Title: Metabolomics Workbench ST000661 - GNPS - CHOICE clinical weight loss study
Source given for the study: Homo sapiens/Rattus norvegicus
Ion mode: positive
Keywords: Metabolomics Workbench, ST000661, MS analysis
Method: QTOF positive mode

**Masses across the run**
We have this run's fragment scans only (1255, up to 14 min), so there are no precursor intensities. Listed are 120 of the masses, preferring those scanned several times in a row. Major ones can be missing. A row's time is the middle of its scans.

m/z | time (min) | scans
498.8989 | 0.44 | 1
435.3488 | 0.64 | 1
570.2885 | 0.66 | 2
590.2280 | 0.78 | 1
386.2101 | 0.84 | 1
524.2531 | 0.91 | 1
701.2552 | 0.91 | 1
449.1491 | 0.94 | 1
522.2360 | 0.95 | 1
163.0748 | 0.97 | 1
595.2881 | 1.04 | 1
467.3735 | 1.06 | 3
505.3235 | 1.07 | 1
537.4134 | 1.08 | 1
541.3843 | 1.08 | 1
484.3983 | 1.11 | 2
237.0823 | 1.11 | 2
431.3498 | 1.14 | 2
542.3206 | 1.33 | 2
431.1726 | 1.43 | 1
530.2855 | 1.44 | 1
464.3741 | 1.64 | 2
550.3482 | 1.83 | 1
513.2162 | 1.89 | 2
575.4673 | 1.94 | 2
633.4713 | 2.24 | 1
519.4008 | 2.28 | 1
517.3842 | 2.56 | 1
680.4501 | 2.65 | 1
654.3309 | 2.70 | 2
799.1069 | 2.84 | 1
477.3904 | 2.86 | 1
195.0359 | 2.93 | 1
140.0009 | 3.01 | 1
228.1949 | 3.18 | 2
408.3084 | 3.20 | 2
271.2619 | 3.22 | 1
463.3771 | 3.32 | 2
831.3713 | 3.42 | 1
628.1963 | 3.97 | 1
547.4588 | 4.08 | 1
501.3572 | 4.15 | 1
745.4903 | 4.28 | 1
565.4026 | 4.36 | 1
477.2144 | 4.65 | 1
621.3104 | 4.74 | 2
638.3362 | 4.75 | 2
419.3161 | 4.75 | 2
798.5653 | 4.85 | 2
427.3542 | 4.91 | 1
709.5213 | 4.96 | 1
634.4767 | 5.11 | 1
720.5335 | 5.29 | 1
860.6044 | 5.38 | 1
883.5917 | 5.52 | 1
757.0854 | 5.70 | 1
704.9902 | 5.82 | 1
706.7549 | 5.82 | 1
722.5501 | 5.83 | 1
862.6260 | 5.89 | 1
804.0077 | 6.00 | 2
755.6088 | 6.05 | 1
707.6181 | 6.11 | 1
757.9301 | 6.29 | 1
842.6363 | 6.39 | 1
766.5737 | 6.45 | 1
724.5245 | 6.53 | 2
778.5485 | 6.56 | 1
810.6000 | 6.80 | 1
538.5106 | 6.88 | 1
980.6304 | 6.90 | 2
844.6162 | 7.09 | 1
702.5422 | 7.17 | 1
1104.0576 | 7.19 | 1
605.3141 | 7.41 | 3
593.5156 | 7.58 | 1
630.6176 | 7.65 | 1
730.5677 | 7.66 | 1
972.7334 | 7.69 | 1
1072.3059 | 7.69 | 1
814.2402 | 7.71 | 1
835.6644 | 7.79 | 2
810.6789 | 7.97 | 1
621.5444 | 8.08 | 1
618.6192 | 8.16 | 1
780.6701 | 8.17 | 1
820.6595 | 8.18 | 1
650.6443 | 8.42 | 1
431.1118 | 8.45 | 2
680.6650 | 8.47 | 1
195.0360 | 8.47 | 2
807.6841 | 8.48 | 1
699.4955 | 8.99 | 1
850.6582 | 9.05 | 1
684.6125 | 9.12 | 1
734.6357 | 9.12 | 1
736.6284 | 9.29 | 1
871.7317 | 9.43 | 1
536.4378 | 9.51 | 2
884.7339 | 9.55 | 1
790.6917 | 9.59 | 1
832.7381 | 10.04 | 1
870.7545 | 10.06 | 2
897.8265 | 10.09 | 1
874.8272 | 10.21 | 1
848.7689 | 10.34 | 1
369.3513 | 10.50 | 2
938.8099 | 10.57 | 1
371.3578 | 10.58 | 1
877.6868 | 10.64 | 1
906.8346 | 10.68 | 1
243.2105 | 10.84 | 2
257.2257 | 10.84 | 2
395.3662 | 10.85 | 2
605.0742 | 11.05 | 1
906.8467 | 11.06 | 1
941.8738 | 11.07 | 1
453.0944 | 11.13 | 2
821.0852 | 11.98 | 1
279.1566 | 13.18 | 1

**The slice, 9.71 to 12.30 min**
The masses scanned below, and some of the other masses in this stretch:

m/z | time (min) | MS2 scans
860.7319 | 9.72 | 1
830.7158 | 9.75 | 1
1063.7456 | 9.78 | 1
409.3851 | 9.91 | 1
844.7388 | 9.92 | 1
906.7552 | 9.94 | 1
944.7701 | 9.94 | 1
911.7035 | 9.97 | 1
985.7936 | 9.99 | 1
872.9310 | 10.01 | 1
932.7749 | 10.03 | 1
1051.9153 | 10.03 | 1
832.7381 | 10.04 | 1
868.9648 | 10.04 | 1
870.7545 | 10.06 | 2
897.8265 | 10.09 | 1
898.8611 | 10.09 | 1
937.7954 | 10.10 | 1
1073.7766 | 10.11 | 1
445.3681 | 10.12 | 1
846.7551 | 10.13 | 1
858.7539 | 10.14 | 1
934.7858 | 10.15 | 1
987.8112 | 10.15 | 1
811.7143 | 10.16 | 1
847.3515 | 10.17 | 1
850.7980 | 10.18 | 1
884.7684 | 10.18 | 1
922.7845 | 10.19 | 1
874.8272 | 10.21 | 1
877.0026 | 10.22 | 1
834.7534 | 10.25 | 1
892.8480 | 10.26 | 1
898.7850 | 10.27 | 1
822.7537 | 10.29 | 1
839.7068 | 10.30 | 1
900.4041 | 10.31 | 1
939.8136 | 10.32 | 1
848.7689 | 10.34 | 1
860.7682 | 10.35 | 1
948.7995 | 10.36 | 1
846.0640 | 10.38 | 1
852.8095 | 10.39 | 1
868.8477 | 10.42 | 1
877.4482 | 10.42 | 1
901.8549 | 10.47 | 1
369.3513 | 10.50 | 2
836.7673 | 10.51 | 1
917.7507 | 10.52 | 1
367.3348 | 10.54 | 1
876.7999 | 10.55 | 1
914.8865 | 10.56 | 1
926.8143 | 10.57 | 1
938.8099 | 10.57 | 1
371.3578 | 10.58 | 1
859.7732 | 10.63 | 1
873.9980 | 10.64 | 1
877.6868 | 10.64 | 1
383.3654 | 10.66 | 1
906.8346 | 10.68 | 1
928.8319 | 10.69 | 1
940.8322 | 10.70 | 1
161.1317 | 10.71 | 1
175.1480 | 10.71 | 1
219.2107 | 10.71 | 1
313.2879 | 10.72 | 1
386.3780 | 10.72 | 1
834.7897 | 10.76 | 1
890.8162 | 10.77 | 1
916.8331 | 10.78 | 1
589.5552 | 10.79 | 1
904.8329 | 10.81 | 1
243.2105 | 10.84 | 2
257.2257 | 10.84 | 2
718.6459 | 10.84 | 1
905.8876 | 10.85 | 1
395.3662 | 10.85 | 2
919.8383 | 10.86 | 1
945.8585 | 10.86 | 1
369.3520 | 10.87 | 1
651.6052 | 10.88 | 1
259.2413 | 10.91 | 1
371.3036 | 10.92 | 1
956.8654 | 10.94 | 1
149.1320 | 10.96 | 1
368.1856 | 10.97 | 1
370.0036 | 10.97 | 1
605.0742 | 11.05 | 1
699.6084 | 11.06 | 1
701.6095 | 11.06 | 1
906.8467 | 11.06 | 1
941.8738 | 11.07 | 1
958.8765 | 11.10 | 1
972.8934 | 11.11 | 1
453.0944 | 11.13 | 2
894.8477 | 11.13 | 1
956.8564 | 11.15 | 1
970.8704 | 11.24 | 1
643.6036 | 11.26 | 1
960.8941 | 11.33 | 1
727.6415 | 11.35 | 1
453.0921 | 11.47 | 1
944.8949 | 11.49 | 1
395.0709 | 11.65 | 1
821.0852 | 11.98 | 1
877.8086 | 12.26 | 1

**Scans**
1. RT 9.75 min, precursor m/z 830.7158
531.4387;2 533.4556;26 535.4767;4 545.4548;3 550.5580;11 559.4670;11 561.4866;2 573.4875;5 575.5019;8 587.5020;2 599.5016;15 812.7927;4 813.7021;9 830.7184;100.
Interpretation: Best ion formula, uncertain: C52H94NO6+. The selected precursor is its M+2 isotope peak. (p = 0.51)

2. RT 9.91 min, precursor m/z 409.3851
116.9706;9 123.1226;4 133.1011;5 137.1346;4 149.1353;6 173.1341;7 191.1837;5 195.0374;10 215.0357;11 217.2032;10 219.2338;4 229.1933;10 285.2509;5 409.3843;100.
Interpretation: Small ions: 133.1011 C10H13+. No formula scored well. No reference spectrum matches.

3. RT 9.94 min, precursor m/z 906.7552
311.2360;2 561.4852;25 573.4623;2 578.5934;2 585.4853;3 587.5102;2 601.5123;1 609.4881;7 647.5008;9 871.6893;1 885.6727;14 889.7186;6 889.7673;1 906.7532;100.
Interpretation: Ion formula C58H100NO6+; adduct and structure open. A better scan would help confirm this.

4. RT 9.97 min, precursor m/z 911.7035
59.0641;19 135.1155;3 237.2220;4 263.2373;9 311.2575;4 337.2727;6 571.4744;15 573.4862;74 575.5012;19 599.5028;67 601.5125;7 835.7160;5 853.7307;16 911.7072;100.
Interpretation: Fragments: 571.4744 C37H63O4+, 263.2373 C18H31O+. Best ion formula, uncertain: C58H96NaO6+. (p = 0.68) Likely class: Glycerolipids.

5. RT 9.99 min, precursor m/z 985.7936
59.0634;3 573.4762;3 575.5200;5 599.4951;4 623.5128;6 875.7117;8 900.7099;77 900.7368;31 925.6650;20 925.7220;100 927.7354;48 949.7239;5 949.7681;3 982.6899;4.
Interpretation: Best ion formula, uncertain: C63H105N2O6+. This ion alone may not settle the call.

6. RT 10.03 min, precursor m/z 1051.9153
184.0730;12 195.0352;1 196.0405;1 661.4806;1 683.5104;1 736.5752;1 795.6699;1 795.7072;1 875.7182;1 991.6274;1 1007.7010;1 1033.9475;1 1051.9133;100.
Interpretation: Best ion formula, uncertain: C63H124N2O7P+.

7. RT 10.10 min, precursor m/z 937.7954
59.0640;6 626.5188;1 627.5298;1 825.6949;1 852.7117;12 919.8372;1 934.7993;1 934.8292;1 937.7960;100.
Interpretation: Best ion formula, uncertain: C59H110KO5+. This ion alone may not settle the call.

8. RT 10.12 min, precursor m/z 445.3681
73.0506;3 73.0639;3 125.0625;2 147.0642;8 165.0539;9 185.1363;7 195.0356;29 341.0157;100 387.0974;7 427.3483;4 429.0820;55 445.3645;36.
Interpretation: Best ion formula, uncertain: C29H49O3+. A better scan would help confirm this. Much of the strong signal is not assigned to this ion.

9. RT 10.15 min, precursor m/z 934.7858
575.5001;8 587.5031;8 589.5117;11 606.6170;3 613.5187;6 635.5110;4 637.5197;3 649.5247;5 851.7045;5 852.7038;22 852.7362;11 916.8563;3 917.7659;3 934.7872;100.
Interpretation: Fragments: 637.5197 C42H69O4+, 613.5187 C40H69O4+, 587.5031 C38H67O4+. Best ion formula, uncertain: C60H104NO6+. (p = 0.90) Likely class: Glycerolipids.

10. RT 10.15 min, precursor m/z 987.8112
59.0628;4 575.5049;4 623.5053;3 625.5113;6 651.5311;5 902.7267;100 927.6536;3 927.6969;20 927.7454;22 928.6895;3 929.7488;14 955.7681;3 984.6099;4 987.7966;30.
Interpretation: Best ion formula, uncertain: C63H107N2O6+. This ion alone may not settle the call.

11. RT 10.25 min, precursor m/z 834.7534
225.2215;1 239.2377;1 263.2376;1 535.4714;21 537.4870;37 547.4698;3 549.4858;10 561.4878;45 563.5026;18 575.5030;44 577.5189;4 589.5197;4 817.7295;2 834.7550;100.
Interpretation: Assigned product ions: 575.5030 C37H67O4+, 561.4878 C36H65O4+, 537.4870 C34H65O4+, 535.4714 C34H63O4+. Lipid: TG 49:2 (C52H96O6, [M+NH4]+).

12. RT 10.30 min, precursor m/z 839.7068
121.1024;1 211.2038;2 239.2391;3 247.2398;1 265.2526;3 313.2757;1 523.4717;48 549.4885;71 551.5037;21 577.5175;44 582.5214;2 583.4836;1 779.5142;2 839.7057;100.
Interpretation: Appears at about the same time as scan 11, and together they fit one molecule, C52H96O6, as [M+NH4]+ there and [M+Na]+ here. That would make the ion C52H96NaO6+.

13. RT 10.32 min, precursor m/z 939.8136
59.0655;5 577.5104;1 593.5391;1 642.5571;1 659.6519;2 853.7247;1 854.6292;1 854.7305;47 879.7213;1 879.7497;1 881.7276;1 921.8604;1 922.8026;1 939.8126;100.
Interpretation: Best ion formula, uncertain: C59H107N2O6+. This ion alone may not settle the call.

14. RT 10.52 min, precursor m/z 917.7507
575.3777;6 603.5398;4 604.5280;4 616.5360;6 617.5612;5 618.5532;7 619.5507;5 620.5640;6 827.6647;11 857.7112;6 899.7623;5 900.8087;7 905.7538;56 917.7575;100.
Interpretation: Best ion formula, uncertain: C58H102NaO6+.

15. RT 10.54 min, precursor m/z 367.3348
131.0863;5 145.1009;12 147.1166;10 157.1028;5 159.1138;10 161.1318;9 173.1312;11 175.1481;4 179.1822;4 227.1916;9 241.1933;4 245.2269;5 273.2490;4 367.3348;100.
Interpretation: Fragment formulas: 161.1318 C12H17+, 147.1166 C11H15+, 145.1009 C11H13+. Ion formula C27H43+; adduct and structure open.

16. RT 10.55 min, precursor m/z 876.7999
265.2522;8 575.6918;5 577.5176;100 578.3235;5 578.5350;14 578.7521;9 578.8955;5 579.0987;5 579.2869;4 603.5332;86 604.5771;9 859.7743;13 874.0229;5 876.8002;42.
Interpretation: Fragment formulas: 859.7743 C55H103O6+, 603.5332 C39H71O4+, 577.5176 C37H69O4+, 265.2522 C18H33O+. Level 3: TG 52:2 | C55H102O6 | [M+NH4]+. Sum composition; the individual chains are not resolved.

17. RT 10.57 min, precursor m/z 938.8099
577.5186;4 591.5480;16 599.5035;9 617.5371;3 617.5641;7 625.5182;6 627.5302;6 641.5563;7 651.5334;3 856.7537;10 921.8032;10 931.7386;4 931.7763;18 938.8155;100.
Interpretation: Best ion formula, uncertain: C60H106NO6+. The selected precursor is its M+2 isotope peak. (p = 0.76)

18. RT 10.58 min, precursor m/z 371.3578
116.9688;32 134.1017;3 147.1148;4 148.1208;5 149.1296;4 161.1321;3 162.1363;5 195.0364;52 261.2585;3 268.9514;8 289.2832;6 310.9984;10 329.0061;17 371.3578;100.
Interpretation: Small ions: 161.1321 C12H17+. No formula scored well. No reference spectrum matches.

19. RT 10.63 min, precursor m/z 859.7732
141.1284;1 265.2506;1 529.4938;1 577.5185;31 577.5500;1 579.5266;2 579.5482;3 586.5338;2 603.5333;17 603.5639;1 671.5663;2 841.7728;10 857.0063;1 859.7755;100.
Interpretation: Elutes with scan 16, and the two masses fit one molecule, C55H102O6, as [M+NH4]+ there and [M+H]+ here. So this ion is probably C55H103O6+.

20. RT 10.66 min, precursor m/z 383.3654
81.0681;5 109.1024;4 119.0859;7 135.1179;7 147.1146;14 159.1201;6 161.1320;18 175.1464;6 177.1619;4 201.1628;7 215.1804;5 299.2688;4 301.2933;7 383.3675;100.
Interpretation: Ion formula C28H47+; adduct and structure open. A better scan would help confirm this.

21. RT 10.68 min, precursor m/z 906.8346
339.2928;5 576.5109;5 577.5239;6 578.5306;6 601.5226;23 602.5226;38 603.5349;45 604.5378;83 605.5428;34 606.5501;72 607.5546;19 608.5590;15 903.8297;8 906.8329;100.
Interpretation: Best ion formula, uncertain: C57H110NO6+. The selected precursor is its M+2 isotope peak.

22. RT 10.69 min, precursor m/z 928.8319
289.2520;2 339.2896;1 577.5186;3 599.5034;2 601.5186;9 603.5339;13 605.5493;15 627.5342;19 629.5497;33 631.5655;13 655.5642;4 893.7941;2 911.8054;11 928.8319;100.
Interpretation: Assigned product ions: 631.5655 C41H75O4+, 629.5497 C41H73O4+, 627.5342 C41H71O4+, 605.5493 C39H73O4+. Lipid: TG 56:4 (C59H106O6, [M+NH4]+).

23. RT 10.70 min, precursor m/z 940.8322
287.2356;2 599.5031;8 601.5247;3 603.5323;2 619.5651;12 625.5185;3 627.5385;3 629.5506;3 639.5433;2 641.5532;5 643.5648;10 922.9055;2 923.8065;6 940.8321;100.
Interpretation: Fragments: 923.8065 C60H107O6+, 643.5648 C42H75O4+, 619.5651 C40H75O4+, 599.5031 C39H67O4+. Lipid: TG 57:5 (C60H106O6, [M+NH4]+).

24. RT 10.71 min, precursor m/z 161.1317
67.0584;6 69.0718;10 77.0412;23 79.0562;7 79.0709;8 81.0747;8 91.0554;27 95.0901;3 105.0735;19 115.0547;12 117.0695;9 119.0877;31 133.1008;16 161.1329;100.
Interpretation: Precursor loses C2H4 to 133.1008. Ion formula C12H17+; adduct and structure open. A better scan would help confirm this.

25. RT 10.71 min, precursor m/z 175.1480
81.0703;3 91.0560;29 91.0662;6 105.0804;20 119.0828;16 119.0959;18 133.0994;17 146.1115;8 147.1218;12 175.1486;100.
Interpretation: Ion formula C13H19+; adduct and structure open. A better scan would help confirm this.

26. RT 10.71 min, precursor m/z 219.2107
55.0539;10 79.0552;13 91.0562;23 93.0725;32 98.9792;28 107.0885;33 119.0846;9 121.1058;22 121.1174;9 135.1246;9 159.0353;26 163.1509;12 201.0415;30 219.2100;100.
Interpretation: Best ion formula, uncertain: C16H27+. This spectrum alone may not be enough to confirm it. Much of the strong signal is not assigned to this ion.

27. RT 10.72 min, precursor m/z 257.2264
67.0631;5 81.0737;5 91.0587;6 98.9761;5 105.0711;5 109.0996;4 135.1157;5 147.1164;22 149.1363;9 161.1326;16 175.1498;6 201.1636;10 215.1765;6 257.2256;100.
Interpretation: Precursor loses C4H8 to 201.1636. Ion formula C19H29+; adduct and structure open. A better scan would help confirm this.

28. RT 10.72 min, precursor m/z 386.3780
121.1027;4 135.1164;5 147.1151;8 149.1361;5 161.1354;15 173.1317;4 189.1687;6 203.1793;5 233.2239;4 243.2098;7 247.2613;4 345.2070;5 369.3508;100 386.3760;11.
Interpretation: Ion formula C27H48N+; adduct and structure open. (p = 0.96) Likely class: Steroids and steroid derivatives. A better scan would help confirm this.

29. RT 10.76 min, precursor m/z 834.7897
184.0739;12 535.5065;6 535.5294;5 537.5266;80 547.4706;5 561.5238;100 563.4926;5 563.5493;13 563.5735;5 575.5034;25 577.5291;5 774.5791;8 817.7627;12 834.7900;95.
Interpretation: Assigned product ions: 817.7627 C53H101O5+, 561.5238 C37H69O3+, 537.5266 C35H69O3+, 535.5065 C35H67O3+. C53H104NO5+; most likely C53H100O5 as [M+NH4]+. No structure assigned. (p = 0.96) Likely class: Glycerolipids.

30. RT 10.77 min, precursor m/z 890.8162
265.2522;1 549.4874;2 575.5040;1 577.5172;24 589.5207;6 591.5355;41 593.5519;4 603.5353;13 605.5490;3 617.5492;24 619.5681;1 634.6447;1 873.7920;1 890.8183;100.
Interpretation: Assigned ions: 617.5492 C40H73O4+, 603.5353 C39H71O4+, 593.5519 C38H73O4+, 591.5355 C38H71O4+, 589.5207 C38H69O4+, 577.5172 C37H69O4+. Lipid: TG 53:2 (C56H104O6, [M+NH4]+). Sum composition; the individual chains are not resolved.

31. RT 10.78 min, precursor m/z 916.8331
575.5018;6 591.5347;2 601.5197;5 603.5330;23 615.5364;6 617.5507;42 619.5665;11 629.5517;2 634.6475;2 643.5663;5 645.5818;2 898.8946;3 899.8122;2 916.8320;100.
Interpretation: Assigned product ions: 617.5507 C40H73O4+, 603.5330 C39H71O4+. triacylglycerol; TG 55:3; C58H106O6; [M+NH4]+. Sum composition; the individual chains are not resolved.

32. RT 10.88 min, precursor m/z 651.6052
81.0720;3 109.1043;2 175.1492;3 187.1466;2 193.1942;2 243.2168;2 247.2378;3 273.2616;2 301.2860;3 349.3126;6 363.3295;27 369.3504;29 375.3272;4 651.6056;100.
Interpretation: Ion formula C45H79O2+; adduct and structure open. A better scan would help confirm this.

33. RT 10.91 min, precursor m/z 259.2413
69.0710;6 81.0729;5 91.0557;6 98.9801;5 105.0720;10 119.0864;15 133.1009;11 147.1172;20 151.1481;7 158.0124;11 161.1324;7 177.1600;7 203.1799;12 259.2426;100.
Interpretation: Precursor loses C4H8 to 203.1799. Peaks explained: 203.1799 C15H23+, 147.1172 C11H15+, 119.0864 C9H11+. Best ion formula, uncertain: C19H31+.

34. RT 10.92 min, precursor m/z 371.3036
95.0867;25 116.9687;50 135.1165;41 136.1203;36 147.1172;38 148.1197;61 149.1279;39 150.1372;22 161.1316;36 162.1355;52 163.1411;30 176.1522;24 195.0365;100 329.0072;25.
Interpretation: Small ions: 149.1279 C6H17N2O2+, 147.1172 C11H15+, 135.1165 C10H15+. No formula scored well. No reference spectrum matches.

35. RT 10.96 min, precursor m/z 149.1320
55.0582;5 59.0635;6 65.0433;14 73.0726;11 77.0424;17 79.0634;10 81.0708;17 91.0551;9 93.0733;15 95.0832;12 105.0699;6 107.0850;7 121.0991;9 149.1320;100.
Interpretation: Precursor loses C3H6 to 107.0850, C5H8 to 81.0708. Peaks explained: 107.0850 C8H11+, 105.0699 C8H9+, 91.0551 C7H7+, 81.0708 C6H9+. Ion formula C11H17+; adduct and structure open.

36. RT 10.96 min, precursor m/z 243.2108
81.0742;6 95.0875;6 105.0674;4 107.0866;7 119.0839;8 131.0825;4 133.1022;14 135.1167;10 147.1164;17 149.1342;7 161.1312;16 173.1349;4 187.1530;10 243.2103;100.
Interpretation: Best ion formula, uncertain: C18H27+. A better scan would help confirm this.

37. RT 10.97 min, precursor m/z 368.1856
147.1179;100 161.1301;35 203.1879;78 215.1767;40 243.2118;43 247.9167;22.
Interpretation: Best ion formula, uncertain: C22H26NO4+. A better scan would help confirm this. Much of the strong signal is not assigned to this ion.

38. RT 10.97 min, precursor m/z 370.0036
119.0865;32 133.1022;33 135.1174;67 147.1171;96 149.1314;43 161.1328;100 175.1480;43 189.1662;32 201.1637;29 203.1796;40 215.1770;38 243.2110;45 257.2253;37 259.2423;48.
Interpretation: Small ions: 161.1328 C12H17+, 147.1171 C11H15+, 135.1174 C10H15+. No formula scored well. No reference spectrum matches.

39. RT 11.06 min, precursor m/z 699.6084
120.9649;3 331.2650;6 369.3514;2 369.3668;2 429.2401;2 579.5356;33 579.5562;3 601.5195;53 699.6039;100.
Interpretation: Reads as inorganic or metal-containing ion. (p = 0.80)

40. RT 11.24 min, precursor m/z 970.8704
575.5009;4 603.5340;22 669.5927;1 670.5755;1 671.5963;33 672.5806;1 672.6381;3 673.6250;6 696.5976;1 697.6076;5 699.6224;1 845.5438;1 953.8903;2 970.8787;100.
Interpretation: Best ion formula, uncertain: C62H114NO6+.

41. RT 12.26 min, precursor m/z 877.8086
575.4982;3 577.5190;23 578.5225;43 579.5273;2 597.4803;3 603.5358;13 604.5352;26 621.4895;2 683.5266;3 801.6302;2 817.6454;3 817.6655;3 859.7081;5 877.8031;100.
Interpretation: Best ion formula, uncertain: C55H106NO6+. The selected precursor is its M+1 isotope peak.

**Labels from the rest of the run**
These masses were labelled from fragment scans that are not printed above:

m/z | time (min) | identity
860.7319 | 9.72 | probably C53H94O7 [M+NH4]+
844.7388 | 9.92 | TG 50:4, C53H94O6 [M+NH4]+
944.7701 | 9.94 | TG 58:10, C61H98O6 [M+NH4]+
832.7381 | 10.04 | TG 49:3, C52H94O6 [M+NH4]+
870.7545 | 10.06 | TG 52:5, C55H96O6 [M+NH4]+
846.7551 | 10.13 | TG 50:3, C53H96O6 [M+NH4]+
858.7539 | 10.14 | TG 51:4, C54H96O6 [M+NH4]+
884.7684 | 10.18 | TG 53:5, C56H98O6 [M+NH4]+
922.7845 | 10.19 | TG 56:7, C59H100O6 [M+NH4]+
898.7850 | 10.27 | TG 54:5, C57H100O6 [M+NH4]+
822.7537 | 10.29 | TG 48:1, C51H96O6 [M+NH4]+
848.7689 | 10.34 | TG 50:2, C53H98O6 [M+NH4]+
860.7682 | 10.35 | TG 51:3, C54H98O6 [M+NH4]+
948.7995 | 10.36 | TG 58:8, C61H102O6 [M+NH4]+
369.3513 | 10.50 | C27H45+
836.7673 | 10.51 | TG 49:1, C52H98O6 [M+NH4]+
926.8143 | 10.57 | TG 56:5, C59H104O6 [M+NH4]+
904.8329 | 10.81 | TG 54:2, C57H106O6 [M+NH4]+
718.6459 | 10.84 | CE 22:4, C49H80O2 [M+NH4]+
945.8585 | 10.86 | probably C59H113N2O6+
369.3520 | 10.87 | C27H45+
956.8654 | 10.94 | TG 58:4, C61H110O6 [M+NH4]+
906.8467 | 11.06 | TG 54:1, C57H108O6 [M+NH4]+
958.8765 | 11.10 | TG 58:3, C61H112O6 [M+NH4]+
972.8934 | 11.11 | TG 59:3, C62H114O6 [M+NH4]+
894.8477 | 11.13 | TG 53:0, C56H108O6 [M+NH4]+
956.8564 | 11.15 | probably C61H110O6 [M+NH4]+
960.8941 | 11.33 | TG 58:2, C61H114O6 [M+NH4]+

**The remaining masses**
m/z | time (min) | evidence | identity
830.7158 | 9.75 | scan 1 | perhaps an isotope peak of C52H94NO6+
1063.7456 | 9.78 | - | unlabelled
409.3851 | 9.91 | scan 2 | unlabelled
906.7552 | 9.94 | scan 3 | probably C58H100NO6+
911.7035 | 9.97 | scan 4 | tentatively C58H96NaO6+
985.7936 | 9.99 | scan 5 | tentatively C63H105N2O6+
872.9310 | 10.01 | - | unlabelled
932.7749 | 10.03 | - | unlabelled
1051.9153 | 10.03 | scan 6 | tentatively C63H124N2O7P+
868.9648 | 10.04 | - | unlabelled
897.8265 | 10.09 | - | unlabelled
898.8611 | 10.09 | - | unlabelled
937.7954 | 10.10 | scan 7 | tentatively C59H110KO5+
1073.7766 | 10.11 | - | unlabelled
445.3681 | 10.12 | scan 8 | tentatively C29H49O3+ (the spectrum may be mixed)
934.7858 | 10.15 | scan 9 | tentatively C60H104NO6+
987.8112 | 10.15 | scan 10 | tentatively C63H107N2O6+
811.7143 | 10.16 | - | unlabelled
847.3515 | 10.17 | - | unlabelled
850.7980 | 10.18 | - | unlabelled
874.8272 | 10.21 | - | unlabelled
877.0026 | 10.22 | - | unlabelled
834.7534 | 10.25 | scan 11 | TG 49:2, C52H96O6 [M+NH4]+
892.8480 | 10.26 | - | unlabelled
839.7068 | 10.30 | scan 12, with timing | probably [M+Na]+ of the molecule that gives 834.7534 (TG 49:2)
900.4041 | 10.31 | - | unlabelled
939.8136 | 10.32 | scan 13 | tentatively C59H107N2O6+
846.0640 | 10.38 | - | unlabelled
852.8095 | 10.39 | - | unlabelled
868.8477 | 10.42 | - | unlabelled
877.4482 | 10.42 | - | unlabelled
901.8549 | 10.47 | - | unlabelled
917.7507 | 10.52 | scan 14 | tentatively C58H102NaO6+
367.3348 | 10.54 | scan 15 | probably C27H43+
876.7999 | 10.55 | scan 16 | TG 52:2, C55H102O6 [M+NH4]+
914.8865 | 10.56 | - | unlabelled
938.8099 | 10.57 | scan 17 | perhaps an isotope peak of C60H106NO6+
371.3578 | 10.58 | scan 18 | unlabelled
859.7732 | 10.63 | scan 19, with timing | probably [M+H]+ of the molecule that gives 876.7999 (TG 52:2)
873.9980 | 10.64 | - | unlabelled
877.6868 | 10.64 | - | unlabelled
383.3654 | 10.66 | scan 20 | probably C28H47+
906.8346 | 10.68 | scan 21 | perhaps an isotope peak of C57H110NO6+
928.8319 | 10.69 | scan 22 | TG 56:4, C59H106O6 [M+NH4]+
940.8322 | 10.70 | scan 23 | TG 57:5, C60H106O6 [M+NH4]+
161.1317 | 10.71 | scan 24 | probably C12H17+
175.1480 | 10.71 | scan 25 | probably C13H19+
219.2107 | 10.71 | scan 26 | tentatively C16H27+ (the spectrum may be mixed)
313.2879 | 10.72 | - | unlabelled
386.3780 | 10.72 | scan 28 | probably C27H48N+
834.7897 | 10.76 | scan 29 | probably C53H100O5 [M+NH4]+
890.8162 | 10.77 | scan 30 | TG 53:2, C56H104O6 [M+NH4]+
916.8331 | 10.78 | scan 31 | TG 55:3, C58H106O6 [M+NH4]+
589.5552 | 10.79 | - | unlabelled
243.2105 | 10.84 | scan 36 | tentatively C18H27+
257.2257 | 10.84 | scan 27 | probably C19H29+
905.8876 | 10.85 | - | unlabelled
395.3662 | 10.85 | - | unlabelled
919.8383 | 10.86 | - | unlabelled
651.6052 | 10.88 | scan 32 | probably C45H79O2+
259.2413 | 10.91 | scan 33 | tentatively C19H31+
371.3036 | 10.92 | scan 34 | unlabelled
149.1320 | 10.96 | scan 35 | probably C11H17+
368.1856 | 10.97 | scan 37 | tentatively C22H26NO4+ (the spectrum may be mixed)
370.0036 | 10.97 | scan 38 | unlabelled
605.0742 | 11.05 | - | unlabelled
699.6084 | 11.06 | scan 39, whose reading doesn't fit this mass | unlabelled
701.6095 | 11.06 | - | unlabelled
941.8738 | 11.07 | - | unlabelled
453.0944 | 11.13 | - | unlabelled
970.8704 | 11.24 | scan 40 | perhaps an isotope peak of C62H114NO6+
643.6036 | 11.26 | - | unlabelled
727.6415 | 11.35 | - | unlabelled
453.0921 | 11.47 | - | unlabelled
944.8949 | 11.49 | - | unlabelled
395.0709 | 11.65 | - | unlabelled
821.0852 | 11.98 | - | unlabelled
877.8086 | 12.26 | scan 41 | perhaps an isotope peak of C55H106NO6+

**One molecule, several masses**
- At 10.25 min, 2 masses probably come from one molecule, TG 49:2 (C52H96O6): 834.7534 [M+NH4]+ and 839.7068 [M+Na]+.
- At 10.55 min, 2 masses probably come from one molecule, TG 52:2 (C55H102O6): 876.7999 [M+NH4]+ and 859.7732 [M+H]+.